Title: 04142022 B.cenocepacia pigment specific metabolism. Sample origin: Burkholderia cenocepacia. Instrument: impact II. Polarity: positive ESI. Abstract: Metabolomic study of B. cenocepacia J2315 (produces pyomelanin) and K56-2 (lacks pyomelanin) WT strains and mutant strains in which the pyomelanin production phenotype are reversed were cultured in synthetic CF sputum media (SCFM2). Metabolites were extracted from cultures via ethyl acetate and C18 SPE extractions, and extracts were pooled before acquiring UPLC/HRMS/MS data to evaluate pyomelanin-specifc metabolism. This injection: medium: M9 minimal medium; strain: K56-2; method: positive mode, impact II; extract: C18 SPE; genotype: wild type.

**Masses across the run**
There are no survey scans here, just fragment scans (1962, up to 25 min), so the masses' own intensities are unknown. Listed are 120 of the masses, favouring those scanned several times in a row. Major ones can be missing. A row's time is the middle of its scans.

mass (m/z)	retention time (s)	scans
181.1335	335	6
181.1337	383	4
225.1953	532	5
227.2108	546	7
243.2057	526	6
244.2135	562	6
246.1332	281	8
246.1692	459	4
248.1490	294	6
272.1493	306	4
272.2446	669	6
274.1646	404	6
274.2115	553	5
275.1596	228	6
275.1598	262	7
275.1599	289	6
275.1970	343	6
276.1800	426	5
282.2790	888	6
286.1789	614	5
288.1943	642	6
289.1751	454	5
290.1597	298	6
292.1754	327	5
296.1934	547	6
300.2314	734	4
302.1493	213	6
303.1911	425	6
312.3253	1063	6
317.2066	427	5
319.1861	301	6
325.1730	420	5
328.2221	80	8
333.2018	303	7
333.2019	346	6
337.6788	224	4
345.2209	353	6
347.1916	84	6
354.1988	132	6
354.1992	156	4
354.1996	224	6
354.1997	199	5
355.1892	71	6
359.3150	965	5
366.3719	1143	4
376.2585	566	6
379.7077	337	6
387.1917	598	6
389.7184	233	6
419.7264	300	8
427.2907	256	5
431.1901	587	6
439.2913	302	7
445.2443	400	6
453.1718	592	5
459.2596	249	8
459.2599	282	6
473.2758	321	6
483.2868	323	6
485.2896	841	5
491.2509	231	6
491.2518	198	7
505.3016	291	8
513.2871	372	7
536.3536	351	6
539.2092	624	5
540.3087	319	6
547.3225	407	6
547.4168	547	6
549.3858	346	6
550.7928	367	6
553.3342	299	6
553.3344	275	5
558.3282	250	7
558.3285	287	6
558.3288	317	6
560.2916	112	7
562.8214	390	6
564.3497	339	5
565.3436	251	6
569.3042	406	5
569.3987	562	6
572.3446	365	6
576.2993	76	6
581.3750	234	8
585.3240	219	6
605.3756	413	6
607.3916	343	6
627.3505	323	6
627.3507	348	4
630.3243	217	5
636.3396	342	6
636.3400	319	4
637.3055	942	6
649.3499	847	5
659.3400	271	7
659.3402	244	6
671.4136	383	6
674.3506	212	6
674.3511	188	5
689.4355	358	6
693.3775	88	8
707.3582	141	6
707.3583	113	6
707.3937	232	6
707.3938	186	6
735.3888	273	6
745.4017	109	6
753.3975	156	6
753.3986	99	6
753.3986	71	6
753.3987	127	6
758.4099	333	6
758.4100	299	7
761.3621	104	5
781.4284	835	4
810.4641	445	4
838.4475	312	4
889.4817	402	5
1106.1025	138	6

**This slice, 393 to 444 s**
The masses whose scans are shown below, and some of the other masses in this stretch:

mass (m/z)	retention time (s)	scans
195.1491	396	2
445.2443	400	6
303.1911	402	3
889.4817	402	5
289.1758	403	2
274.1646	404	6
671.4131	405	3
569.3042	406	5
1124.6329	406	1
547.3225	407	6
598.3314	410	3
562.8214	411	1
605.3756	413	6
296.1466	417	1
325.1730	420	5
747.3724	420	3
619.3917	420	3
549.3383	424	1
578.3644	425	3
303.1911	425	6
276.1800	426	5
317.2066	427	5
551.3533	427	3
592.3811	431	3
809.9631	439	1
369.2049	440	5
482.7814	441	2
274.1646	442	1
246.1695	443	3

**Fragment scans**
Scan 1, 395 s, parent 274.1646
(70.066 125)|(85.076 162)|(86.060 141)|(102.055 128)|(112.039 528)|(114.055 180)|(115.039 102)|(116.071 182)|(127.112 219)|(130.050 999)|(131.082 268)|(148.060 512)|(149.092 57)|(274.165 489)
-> C13H24NO5+; most likely C13H23NO5 as [M+H]+. No structure assigned.
Assigned peaks: 70.066 C4H8N+; 86.060 C4H8NO+ (C9H16O4 lost); 102.055 C4H8NO2+ (C9H16O3 lost); 112.039 C5H6NO2+ (C8H18O3 lost); 114.055 C5H8NO2+ (C8H16O3 lost); 115.039 C5H7O3+ (C8H17NO2 lost); 116.071 C5H10NO2+ (C8H14O3 lost); 127.112 C8H15O+ (C5H9NO4 lost); 130.050 C5H8NO3+ (C8H16O2 lost); 148.060 C5H10NO4+ (C8H14O lost); 274.165 precursor

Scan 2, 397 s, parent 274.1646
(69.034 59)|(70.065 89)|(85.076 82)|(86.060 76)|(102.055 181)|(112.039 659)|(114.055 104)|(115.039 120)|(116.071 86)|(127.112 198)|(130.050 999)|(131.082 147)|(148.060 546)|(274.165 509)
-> C13H24NO5+; most likely C13H23NO5 as [M+H]+. No structure assigned.
Assigned peaks: 69.034 C4H5O+; 70.065 C4H8N+; 86.060 C4H8NO+ (C9H16O4 lost); 102.055 C4H8NO2+ (C9H16O3 lost); 112.039 C5H6NO2+ (C8H18O3 lost); 114.055 C5H8NO2+ (C8H16O3 lost); 115.039 C5H7O3+ (C8H17NO2 lost); 116.071 C5H10NO2+ (C8H14O3 lost); 127.112 C8H15O+ (C5H9NO4 lost); 130.050 C5H8NO3+ (C8H16O2 lost); 148.060 C5H10NO4+ (C8H14O lost); 274.165 precursor

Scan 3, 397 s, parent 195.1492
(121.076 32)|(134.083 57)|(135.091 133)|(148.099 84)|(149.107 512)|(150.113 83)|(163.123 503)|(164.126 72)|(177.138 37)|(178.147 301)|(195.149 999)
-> Ion formula C11H19N2O+; adduct and structure open. Class: Diazines.
Assigned peaks: 121.076 C7H9N2+ (C4H10O lost); 134.083 C8H10N2+•; 135.091 C8H11N2+ (C3H8O lost); 148.099 C9H12N2+•; 149.107 C9H13N2+ (C2H6O lost); 163.123 C10H15N2+ (CH4O lost); 177.138 C11H17N2+ (H2O lost); 178.147 C11H18N2+•; 195.149 precursor

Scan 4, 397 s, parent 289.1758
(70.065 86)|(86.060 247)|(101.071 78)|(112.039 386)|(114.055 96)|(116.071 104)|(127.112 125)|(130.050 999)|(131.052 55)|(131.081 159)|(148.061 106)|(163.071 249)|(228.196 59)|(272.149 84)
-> Ion formula C13H25N2O5+; adduct and structure open.
Assigned peaks: 70.065 C4H8N+; 86.060 C4H8NO+; 101.071 C4H9N2O+ (C9H16O4 lost); 112.039 C5H6NO2+ (C8H19NO3 lost); 114.055 C5H8NO2+ (C8H17NO3 lost); 116.071 C5H10NO2+ (C8H15NO3 lost); 127.112 C8H15O+ (C5H10N2O4 lost); 130.050 C5H8NO3+ (C8H17NO2 lost); 148.061 C5H10NO4+ (C8H15NO lost); 163.071 C5H11N2O4+ (C8H14O lost); 272.149 C13H22NO5+ (NH3 lost)

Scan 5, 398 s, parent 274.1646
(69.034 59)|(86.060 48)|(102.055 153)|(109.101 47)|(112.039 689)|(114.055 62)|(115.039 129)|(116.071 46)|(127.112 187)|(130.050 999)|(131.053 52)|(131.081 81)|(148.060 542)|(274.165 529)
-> C13H24NO5+; most likely C13H23NO5 as [M+H]+. No structure assigned.
Assigned peaks: 69.034 C4H5O+; 86.060 C4H8NO+ (C9H16O4 lost); 102.055 C4H8NO2+ (C9H16O3 lost); 109.101 C8H13+ (C5H11NO5 lost); 112.039 C5H6NO2+ (C8H18O3 lost); 114.055 C5H8NO2+ (C8H16O3 lost); 115.039 C5H7O3+ (C8H17NO2 lost); 116.071 C5H10NO2+ (C8H14O3 lost); 127.112 C8H15O+ (C5H9NO4 lost); 130.050 C5H8NO3+ (C8H16O2 lost); 148.060 C5H10NO4+ (C8H14O lost); 274.165 precursor

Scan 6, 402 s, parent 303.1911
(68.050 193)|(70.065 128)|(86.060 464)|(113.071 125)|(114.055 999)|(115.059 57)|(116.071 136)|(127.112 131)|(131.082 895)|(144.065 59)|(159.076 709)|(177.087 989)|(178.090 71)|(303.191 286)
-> Ion formula C14H27N2O5+; adduct and structure open. Class: Carboxylic acids and derivatives.
Assigned peaks: 68.050 C4H6N+; 70.065 C4H8N+; 86.060 C4H8NO+; 113.071 C5H9N2O+ (C9H18O4 lost); 114.055 C5H8NO2+ (C9H19NO3 lost); 116.071 C5H10NO2+ (C9H17NO3 lost); 127.112 C8H15O+ (C6H12N2O4 lost); 144.065 C6H10NO3+ (C8H17NO2 lost); 159.076 C6H11N2O3+ (C8H16O2 lost); 177.087 C6H13N2O4+ (C8H14O lost); 303.191 precursor

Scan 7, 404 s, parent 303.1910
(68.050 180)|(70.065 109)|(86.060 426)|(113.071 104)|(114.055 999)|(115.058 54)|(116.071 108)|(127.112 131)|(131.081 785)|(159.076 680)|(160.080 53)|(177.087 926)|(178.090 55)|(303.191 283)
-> Ion formula C14H27N2O5+; adduct and structure open. Class: Carboxylic acids and derivatives.
Assigned peaks: 68.050 C4H6N+; 70.065 C4H8N+; 86.060 C4H8NO+; 113.071 C5H9N2O+ (C9H18O4 lost); 114.055 C5H8NO2+ (C9H19NO3 lost); 116.071 C5H10NO2+ (C9H17NO3 lost); 127.112 C8H15O+ (C6H12N2O4 lost); 159.076 C6H11N2O3+ (C8H16O2 lost); 177.087 C6H13N2O4+ (C8H14O lost); 303.191 precursor

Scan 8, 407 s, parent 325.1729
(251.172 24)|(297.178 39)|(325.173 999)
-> Tentative composition C14H26N2NaO5+.
Assigned peaks: 251.172 C12H24N2NaO2+ (C2H2O3 lost); 297.178 C13H26N2NaO4+ (CO lost); 325.173 precursor

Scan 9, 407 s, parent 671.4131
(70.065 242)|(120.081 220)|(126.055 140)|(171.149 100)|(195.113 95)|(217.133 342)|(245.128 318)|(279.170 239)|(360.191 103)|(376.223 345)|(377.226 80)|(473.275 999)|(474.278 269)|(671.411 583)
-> [M+H]+ of C35H54N6O7; a weak lead is CC(C)CC(NC(=O)C(Cc1ccccc1)NC(=O)C1CCCN1C(=O)C1CCCN1C(=O)C(NC(=O)C(N)C(C)C)C(C)C)C(=O)O or something close to it. Class: Polypeptides.
Assigned peaks: 70.065 C4H8N+; 120.081 C8H10N+; 126.055 C6H8NO2+; 171.149 C9H19N2O+; 195.113 C10H15N2O2+; 217.133 C13H17N2O+; 245.128 C14H17N2O2+; 279.170 C15H23N2O3+; 360.191 C19H26N3O4+; 376.223 C20H30N3O4+; 671.411 precursor

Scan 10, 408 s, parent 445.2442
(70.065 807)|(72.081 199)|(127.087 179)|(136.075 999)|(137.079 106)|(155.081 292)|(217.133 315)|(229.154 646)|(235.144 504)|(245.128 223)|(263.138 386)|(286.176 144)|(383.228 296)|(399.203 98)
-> Fragments with one fitting formula: 72.081 C4H10N+, 70.065 C4H8N+. Commonly read as 70.065 (proline immonium), though other structures fit. Candidate ion formulas, none certain: C23H33N4O5+ 0.15. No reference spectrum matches.

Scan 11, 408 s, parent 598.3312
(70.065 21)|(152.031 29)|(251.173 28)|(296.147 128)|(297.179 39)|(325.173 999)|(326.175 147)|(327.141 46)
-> Candidate ion formulas, none certain: C32H49NNaO8+ 0.10. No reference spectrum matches.

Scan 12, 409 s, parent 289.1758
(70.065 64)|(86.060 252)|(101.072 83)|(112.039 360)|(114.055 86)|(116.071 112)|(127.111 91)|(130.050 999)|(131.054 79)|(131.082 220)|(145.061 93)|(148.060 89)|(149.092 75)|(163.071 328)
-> C13H25N2O5+; most likely C13H24N2O5 as [M+H]+. No structure assigned.
Assigned peaks: 70.065 C4H8N+; 86.060 C4H8NO+; 101.072 C4H9N2O+ (C9H16O4 lost); 112.039 C5H6NO2+ (C8H19NO3 lost); 114.055 C5H8NO2+ (C8H17NO3 lost); 116.071 C5H10NO2+ (C8H15NO3 lost); 127.111 C8H15O+ (C5H10N2O4 lost); 130.050 C5H8NO3+ (C8H17NO2 lost); 145.061 C5H9N2O3+ (C8H16O2 lost); 148.060 C5H10NO4+ (C8H15NO lost); 149.092 C5H13N2O3+ (C8H12O2 lost); 163.071 C5H11N2O4+ (C8H14O lost)

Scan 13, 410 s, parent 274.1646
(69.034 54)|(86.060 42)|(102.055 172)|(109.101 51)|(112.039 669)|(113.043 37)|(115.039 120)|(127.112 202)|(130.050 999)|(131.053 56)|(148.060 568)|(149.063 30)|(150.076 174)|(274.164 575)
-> C13H24NO5+; most likely C13H23NO5 as [M+H]+. No structure assigned.
Assigned peaks: 69.034 C4H5O+; 86.060 C4H8NO+ (C9H16O4 lost); 102.055 C4H8NO2+ (C9H16O3 lost); 109.101 C8H13+ (C5H11NO5 lost); 112.039 C5H6NO2+ (C8H18O3 lost); 115.039 C5H7O3+ (C8H17NO2 lost); 127.112 C8H15O+ (C5H9NO4 lost); 130.050 C5H8NO3+ (C8H16O2 lost); 148.060 C5H10NO4+ (C8H14O lost); 150.076 C5H12NO4+ (C8H12O lost); 274.164 precursor
Possible structures for C13H23NO5 [M+H]+ (probability): Glu-C8:0, CCCCCCCC(=O)NC(CCC(=O)O)C(=O)O (34%); other (66%)

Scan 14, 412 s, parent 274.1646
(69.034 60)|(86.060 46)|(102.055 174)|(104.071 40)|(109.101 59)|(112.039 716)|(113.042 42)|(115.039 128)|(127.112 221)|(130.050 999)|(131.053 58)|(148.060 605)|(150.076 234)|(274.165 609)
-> C13H24NO5+; most likely C13H23NO5 as [M+H]+. No structure assigned.
Assigned peaks: 69.034 C4H5O+; 86.060 C4H8NO+ (C9H16O4 lost); 102.055 C4H8NO2+ (C9H16O3 lost); 109.101 C8H13+ (C5H11NO5 lost); 112.039 C5H6NO2+ (C8H18O3 lost); 115.039 C5H7O3+ (C8H17NO2 lost); 127.112 C8H15O+ (C5H9NO4 lost); 130.050 C5H8NO3+ (C8H16O2 lost); 148.060 C5H10NO4+ (C8H14O lost); 150.076 C5H12NO4+ (C8H12O lost); 274.165 precursor
Possible structures for C13H23NO5 [M+H]+ (probability): Glu-C8:0, CCCCCCCC(=O)NC(CCC(=O)O)C(=O)O (34%); other (66%)

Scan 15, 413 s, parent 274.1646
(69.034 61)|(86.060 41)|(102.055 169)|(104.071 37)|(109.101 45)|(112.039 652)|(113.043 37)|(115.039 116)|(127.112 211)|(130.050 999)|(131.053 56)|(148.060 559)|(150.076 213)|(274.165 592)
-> C13H24NO5+; most likely C13H23NO5 as [M+H]+. No structure assigned.
Assigned peaks: 69.034 C4H5O+; 86.060 C4H8NO+ (C9H16O4 lost); 102.055 C4H8NO2+ (C9H16O3 lost); 109.101 C8H13+ (C5H11NO5 lost); 112.039 C5H6NO2+ (C8H18O3 lost); 115.039 C5H7O3+ (C8H17NO2 lost); 127.112 C8H15O+ (C5H9NO4 lost); 130.050 C5H8NO3+ (C8H16O2 lost); 148.060 C5H10NO4+ (C8H14O lost); 150.076 C5H12NO4+ (C8H12O lost); 274.165 precursor
Possible structures for C13H23NO5 [M+H]+ (probability): Glu-C8:0, CCCCCCCC(=O)NC(CCC(=O)O)C(=O)O (34%); other (66%)

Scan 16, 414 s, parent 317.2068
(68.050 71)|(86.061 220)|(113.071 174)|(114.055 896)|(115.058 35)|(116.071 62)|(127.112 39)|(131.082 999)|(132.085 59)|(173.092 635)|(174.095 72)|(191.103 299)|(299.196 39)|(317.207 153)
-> C15H29N2O5+; most likely C15H28N2O5 as [M+H]+. No structure assigned.
Assigned peaks: 68.050 C4H6N+; 86.061 C4H8NO+; 113.071 C5H9N2O+; 114.055 C5H8NO2+; 116.071 C5H10NO2+; 173.092 C7H13N2O3+ (C8H16O2 lost); 191.103 C7H15N2O4+ (C8H14O lost); 317.207 precursor
Possible structures for C15H28N2O5 [M+H]+ (probability): CCCCCCCC(=O)N(O)CCCC(NC(C)=O)C(=O)O (in silico) (12%); other (88%)

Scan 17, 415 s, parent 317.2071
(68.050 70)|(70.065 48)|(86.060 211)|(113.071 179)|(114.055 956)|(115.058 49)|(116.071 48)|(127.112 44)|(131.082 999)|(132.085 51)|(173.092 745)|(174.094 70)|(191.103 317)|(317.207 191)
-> Tentative composition C15H29N2O5+. Class: Carboxylic acids and derivatives.
Assigned peaks: 68.050 C4H6N+; 70.065 C4H8N+; 86.060 C4H8NO+; 113.071 C5H9N2O+; 114.055 C5H8NO2+; 116.071 C5H10NO2+; 127.112 C8H15O+ (C7H14N2O4 lost); 173.092 C7H13N2O3+ (C8H16O2 lost); 191.103 C7H15N2O4+ (C8H14O lost); 317.207 precursor

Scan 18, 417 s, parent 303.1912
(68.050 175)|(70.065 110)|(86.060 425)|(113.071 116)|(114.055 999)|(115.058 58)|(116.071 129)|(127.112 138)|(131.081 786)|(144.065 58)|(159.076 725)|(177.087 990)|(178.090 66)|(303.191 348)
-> Ion formula C14H27N2O5+; adduct and structure open. Class: Carboxylic acids and derivatives.
Assigned peaks: 68.050 C4H6N+; 70.065 C4H8N+; 86.060 C4H8NO+; 113.071 C5H9N2O+ (C9H18O4 lost); 114.055 C5H8NO2+ (C9H19NO3 lost); 116.071 C5H10NO2+ (C9H17NO3 lost); 127.112 C8H15O+ (C6H12N2O4 lost); 144.065 C6H10NO3+ (C8H17NO2 lost); 159.076 C6H11N2O3+ (C8H16O2 lost); 177.087 C6H13N2O4+ (C8H14O lost); 303.191 precursor

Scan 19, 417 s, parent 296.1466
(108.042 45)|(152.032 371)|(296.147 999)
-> Ion formula C13H23NNaO5+; adduct and structure open.
Assigned peaks: 108.042 C4H7NNaO+ (C9H16O4 lost); 152.032 C5H7NNaO3+ (C8H16O2 lost); 296.147 precursor

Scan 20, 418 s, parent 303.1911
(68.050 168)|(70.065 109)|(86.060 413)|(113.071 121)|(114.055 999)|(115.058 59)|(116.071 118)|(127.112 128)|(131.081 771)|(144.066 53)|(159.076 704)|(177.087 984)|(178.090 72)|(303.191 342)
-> Ion formula C14H27N2O5+; adduct and structure open.
Assigned peaks: 68.050 C4H6N+; 70.065 C4H8N+; 86.060 C4H8NO+; 113.071 C5H9N2O+ (C9H18O4 lost); 114.055 C5H8NO2+ (C9H19NO3 lost); 116.071 C5H10NO2+ (C9H17NO3 lost); 127.112 C8H15O+ (C6H12N2O4 lost); 144.066 C6H10NO3+ (C8H17NO2 lost); 159.076 C6H11N2O3+ (C8H16O2 lost); 177.087 C6H13N2O4+ (C8H14O lost); 303.191 precursor

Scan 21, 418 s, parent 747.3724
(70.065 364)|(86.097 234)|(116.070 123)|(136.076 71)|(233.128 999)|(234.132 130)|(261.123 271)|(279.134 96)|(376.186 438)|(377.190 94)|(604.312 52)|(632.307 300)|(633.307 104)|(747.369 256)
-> C39H51N6O9+; most likely C39H50N6O9 as [M+H]+. No structure assigned. Class: Polypeptides.
Assigned peaks: 70.065 C4H8N+; 86.097 C5H12N+; 116.070 C5H10NO2+; 136.076 C8H10NO+; 233.128 C13H17N2O2+; 261.123 C14H17N2O3+; 376.186 C19H26N3O5+; 604.312 C33H42N5O6+ (C6H9NO3 lost); 632.307 C34H42N5O7+ (C5H9NO2 lost); 747.369 precursor
Possible structures for C39H50N6O9 [M+H]+ (probability): CC(C)CC(NC(=O)C(Cc1ccccc1)NC(=O)C1CCC(=O)N1)C(=O)N1CCCC1C(=O)NC(Cc1ccc(O)cc1)C(=O)N1CCCC1C(=O)O (in silico) (16%); other (84%)

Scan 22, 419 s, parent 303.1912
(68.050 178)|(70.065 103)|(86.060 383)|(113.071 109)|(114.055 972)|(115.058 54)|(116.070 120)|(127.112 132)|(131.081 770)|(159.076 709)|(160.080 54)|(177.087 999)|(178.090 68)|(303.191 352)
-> Ion formula C14H27N2O5+; adduct and structure open. Class: Carboxylic acids and derivatives.
Assigned peaks: 68.050 C4H6N+; 70.065 C4H8N+; 86.060 C4H8NO+; 113.071 C5H9N2O+ (C9H18O4 lost); 114.055 C5H8NO2+ (C9H19NO3 lost); 116.070 C5H10NO2+ (C9H17NO3 lost); 127.112 C8H15O+ (C6H12N2O4 lost); 159.076 C6H11N2O3+ (C8H16O2 lost); 177.087 C6H13N2O4+ (C8H14O lost); 303.191 precursor

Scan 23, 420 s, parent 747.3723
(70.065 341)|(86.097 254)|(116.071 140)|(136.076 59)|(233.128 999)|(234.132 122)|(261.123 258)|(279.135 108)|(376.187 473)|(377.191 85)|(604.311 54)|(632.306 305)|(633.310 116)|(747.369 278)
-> C39H51N6O9+; most likely C39H50N6O9 as [M+H]+. No structure assigned.
Assigned peaks: 70.065 C4H8N+; 86.097 C5H12N+; 116.071 C5H10NO2+; 136.076 C8H10NO+; 233.128 C13H17N2O2+; 261.123 C14H17N2O3+; 376.187 C19H26N3O5+; 604.311 C33H42N5O6+ (C6H9NO3 lost); 632.306 C34H42N5O7+ (C5H9NO2 lost); 747.369 precursor
Possible structures for C39H50N6O9 [M+H]+ (probability): CC(C)CC(NC(=O)C(Cc1ccccc1)NC(=O)C1CCC(=O)N1)C(=O)N1CCCC1C(=O)NC(Cc1ccc(O)cc1)C(=O)N1CCCC1C(=O)O (in silico) (16%); other (84%)

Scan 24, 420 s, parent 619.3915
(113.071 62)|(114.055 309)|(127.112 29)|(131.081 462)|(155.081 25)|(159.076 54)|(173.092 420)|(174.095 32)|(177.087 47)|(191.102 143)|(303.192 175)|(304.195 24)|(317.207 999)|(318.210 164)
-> Fragments with one fitting formula: 173.092 C7H13N2O3+, 159.076 C6H11N2O3+, 114.055 C5H8NO2+, 113.071 C5H9N2O+. Formula: undetermined. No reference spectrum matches.

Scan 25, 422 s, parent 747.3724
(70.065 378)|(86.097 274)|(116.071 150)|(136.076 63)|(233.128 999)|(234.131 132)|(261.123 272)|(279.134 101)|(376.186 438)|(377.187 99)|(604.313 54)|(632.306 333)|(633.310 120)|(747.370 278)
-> C39H51N6O9+; most likely C39H50N6O9 as [M+H]+. No structure assigned. Class: Polypeptides.
Assigned peaks: 70.065 C4H8N+; 86.097 C5H12N+; 116.071 C5H10NO2+; 136.076 C8H10NO+; 233.128 C13H17N2O2+; 261.123 C14H17N2O3+; 376.186 C19H26N3O5+; 604.313 C33H42N5O6+ (C6H9NO3 lost); 632.306 C34H42N5O7+ (C5H9NO2 lost); 747.370 precursor
Possible structures for C39H50N6O9 [M+H]+ (probability): CC(C)CC(NC(=O)C(Cc1ccccc1)NC(=O)C1CCC(=O)N1)C(=O)N1CCCC1C(=O)NC(Cc1ccc(O)cc1)C(=O)N1CCCC1C(=O)O (in silico) (16%); other (84%)

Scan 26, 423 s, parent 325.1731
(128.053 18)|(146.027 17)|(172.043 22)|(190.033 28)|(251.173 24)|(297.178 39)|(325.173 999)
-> Tentative composition C14H26N2NaO5+. This scan alone may not settle the call.

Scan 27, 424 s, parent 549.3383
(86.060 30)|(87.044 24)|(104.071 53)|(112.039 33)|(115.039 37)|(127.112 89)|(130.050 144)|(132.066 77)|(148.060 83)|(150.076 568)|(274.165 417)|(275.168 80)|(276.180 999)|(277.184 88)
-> Fragments with one fitting formula: 132.066 C5H10NO3+, 130.050 C5H8NO3+, 104.071 C4H10NO2+. Candidate ion formulas, none certain: C26H49N2O10+ 0.10. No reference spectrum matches.

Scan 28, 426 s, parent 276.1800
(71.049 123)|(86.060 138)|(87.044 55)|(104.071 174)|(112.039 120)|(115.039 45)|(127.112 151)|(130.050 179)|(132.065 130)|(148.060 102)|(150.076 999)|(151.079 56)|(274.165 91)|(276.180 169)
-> Tentative composition C13H26NO5+.
Assigned peaks: 71.049 C4H7O+; 86.060 C4H8NO+ (C9H18O4 lost); 87.044 C4H7O2+ (C9H19NO3 lost); 104.071 C4H10NO2+ (C9H16O3 lost); 112.039 C5H6NO2+; 115.039 C5H7O3+ (C8H19NO2 lost); 127.112 C8H15O+ (C5H11NO4 lost); 130.050 C5H8NO3+ (C8H18O2 lost); 132.065 C5H10NO3+ (C8H16O2 lost); 148.060 C5H10NO4+ (C8H16O lost); 150.076 C5H12NO4+ (C8H14O lost); 276.180 precursor

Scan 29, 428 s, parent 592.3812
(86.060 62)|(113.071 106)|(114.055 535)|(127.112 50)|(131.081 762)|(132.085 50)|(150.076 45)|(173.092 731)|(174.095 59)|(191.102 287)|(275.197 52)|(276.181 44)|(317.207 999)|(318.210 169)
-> Fragments with one fitting formula: 173.092 C7H13N2O3+, 114.055 C5H8NO2+, 113.071 C5H9N2O+, 86.060 C4H8NO+. Formula: undetermined. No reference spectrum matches.

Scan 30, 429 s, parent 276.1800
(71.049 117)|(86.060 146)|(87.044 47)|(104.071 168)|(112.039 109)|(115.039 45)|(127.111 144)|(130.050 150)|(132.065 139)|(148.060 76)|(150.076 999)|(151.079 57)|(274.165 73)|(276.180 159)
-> Tentative composition C13H26NO5+.
Assigned peaks: 71.049 C4H7O+; 86.060 C4H8NO+ (C9H18O4 lost); 87.044 C4H7O2+ (C9H19NO3 lost); 104.071 C4H10NO2+ (C9H16O3 lost); 112.039 C5H6NO2+; 115.039 C5H7O3+ (C8H19NO2 lost); 127.111 C8H15O+ (C5H11NO4 lost); 130.050 C5H8NO3+ (C8H18O2 lost); 132.065 C5H10NO3+ (C8H16O2 lost); 148.060 C5H10NO4+ (C8H16O lost); 150.076 C5H12NO4+ (C8H14O lost); 276.180 precursor

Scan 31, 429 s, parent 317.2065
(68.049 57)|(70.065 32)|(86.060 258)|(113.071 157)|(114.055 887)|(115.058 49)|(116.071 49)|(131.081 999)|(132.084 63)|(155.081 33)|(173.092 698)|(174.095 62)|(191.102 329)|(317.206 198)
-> Tentative composition C15H29N2O5+. Class: Carboxylic acids and derivatives.
Assigned peaks: 68.049 C4H6N+; 86.060 C4H8NO+; 113.071 C5H9N2O+; 114.055 C5H8NO2+; 116.071 C5H10NO2+; 173.092 C7H13N2O3+ (C8H16O2 lost); 191.102 C7H15N2O4+ (C8H14O lost); 317.206 precursor

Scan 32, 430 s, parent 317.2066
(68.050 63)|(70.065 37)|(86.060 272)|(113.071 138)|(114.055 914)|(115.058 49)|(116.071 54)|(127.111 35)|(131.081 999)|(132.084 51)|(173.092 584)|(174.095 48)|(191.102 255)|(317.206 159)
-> Tentative composition C15H29N2O5+. Class: Carboxylic acids and derivatives.
Assigned peaks: 68.050 C4H6N+; 86.060 C4H8NO+; 113.071 C5H9N2O+; 114.055 C5H8NO2+; 116.071 C5H10NO2+; 173.092 C7H13N2O3+ (C8H16O2 lost); 191.102 C7H15N2O4+ (C8H14O lost); 317.206 precursor

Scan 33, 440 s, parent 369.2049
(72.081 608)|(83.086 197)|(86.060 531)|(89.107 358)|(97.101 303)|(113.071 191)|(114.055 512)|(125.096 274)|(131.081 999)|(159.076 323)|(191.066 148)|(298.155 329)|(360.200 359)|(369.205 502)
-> Fragments with one fitting formula: 159.076 C6H11N2O3+, 114.055 C5H8NO2+, 113.071 C5H9N2O+, 97.101 C7H13+, 89.107 C4H13N2+, 86.060 C4H8NO+, 83.086 C6H11+, 72.081 C4H10N+. Formula: undetermined. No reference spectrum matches.

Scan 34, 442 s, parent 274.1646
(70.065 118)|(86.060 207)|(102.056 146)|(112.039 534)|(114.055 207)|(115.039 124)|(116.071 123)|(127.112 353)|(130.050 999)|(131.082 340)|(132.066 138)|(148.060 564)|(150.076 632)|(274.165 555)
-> C13H24NO5+; most likely C13H23NO5 as [M+H]+. No structure assigned.
Assigned peaks: 70.065 C4H8N+; 86.060 C4H8NO+ (C9H16O4 lost); 102.056 C4H8NO2+ (C9H16O3 lost); 112.039 C5H6NO2+ (C8H18O3 lost); 114.055 C5H8NO2+ (C8H16O3 lost); 115.039 C5H7O3+ (C8H17NO2 lost); 116.071 C5H10NO2+ (C8H14O3 lost); 127.112 C8H15O+ (C5H9NO4 lost); 130.050 C5H8NO3+ (C8H16O2 lost); 132.066 C5H10NO3+ (C8H14O2 lost); 148.060 C5H10NO4+ (C8H14O lost); 150.076 C5H12NO4+ (C8H12O lost); 274.165 precursor
Possible structures for C13H23NO5 [M+H]+ (probability): Glu-C8:0, CCCCCCCC(=O)NC(CCC(=O)O)C(=O)O (33%); other (67%)

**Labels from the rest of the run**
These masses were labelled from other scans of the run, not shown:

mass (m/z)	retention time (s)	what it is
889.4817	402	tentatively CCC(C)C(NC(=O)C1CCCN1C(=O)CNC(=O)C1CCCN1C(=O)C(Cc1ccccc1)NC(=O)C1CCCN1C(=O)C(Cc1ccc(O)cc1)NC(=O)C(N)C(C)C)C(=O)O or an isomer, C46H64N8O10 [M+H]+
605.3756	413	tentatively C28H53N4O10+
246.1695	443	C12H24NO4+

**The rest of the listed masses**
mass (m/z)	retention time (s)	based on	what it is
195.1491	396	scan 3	C11H19N2O+
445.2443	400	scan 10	unlabelled
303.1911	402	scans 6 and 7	C14H27N2O5+
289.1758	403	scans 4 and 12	probably C13H24N2O5 [M+H]+
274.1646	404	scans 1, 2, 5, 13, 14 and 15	probably C13H23NO5 [M+H]+
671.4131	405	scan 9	tentatively CC(C)CC(NC(=O)C(Cc1ccccc1)NC(=O)C1CCCN1C(=O)C1CCCN1C(=O)C(NC(=O)C(N)C(C)C)C(C)C)C(=O)O or an isomer, C35H54N6O7 [M+H]+
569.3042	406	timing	probably [2M+Na]+ of the molecule that gives 274.1646 (C13H23NO5)
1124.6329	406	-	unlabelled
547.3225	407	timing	probably [2M+H]+ of the molecule that gives 274.1646 (C13H23NO5)
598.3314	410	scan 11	unlabelled
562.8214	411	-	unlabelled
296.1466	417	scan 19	C13H23NNaO5+
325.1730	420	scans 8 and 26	tentatively C14H26N2NaO5+
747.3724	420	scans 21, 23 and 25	probably C39H50N6O9 [M+H]+
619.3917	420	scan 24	unlabelled
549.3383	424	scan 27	unlabelled
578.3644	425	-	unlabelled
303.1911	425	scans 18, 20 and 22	C14H27N2O5+
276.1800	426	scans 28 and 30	tentatively C13H26NO5+
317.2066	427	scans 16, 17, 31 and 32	probably C15H28N2O5 [M+H]+
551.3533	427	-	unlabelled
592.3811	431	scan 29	unlabelled
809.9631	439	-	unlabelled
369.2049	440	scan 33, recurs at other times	unlabelled (perhaps background, or a peak's tail)
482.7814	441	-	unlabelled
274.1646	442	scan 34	probably C13H23NO5 [M+H]+

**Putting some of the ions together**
- At 404 s, 3 masses probably come from one molecule, C13H23NO5: 274.1646 [M+H]+, 547.3225 [2M+H]+ and 569.3042 [2M+Na]+.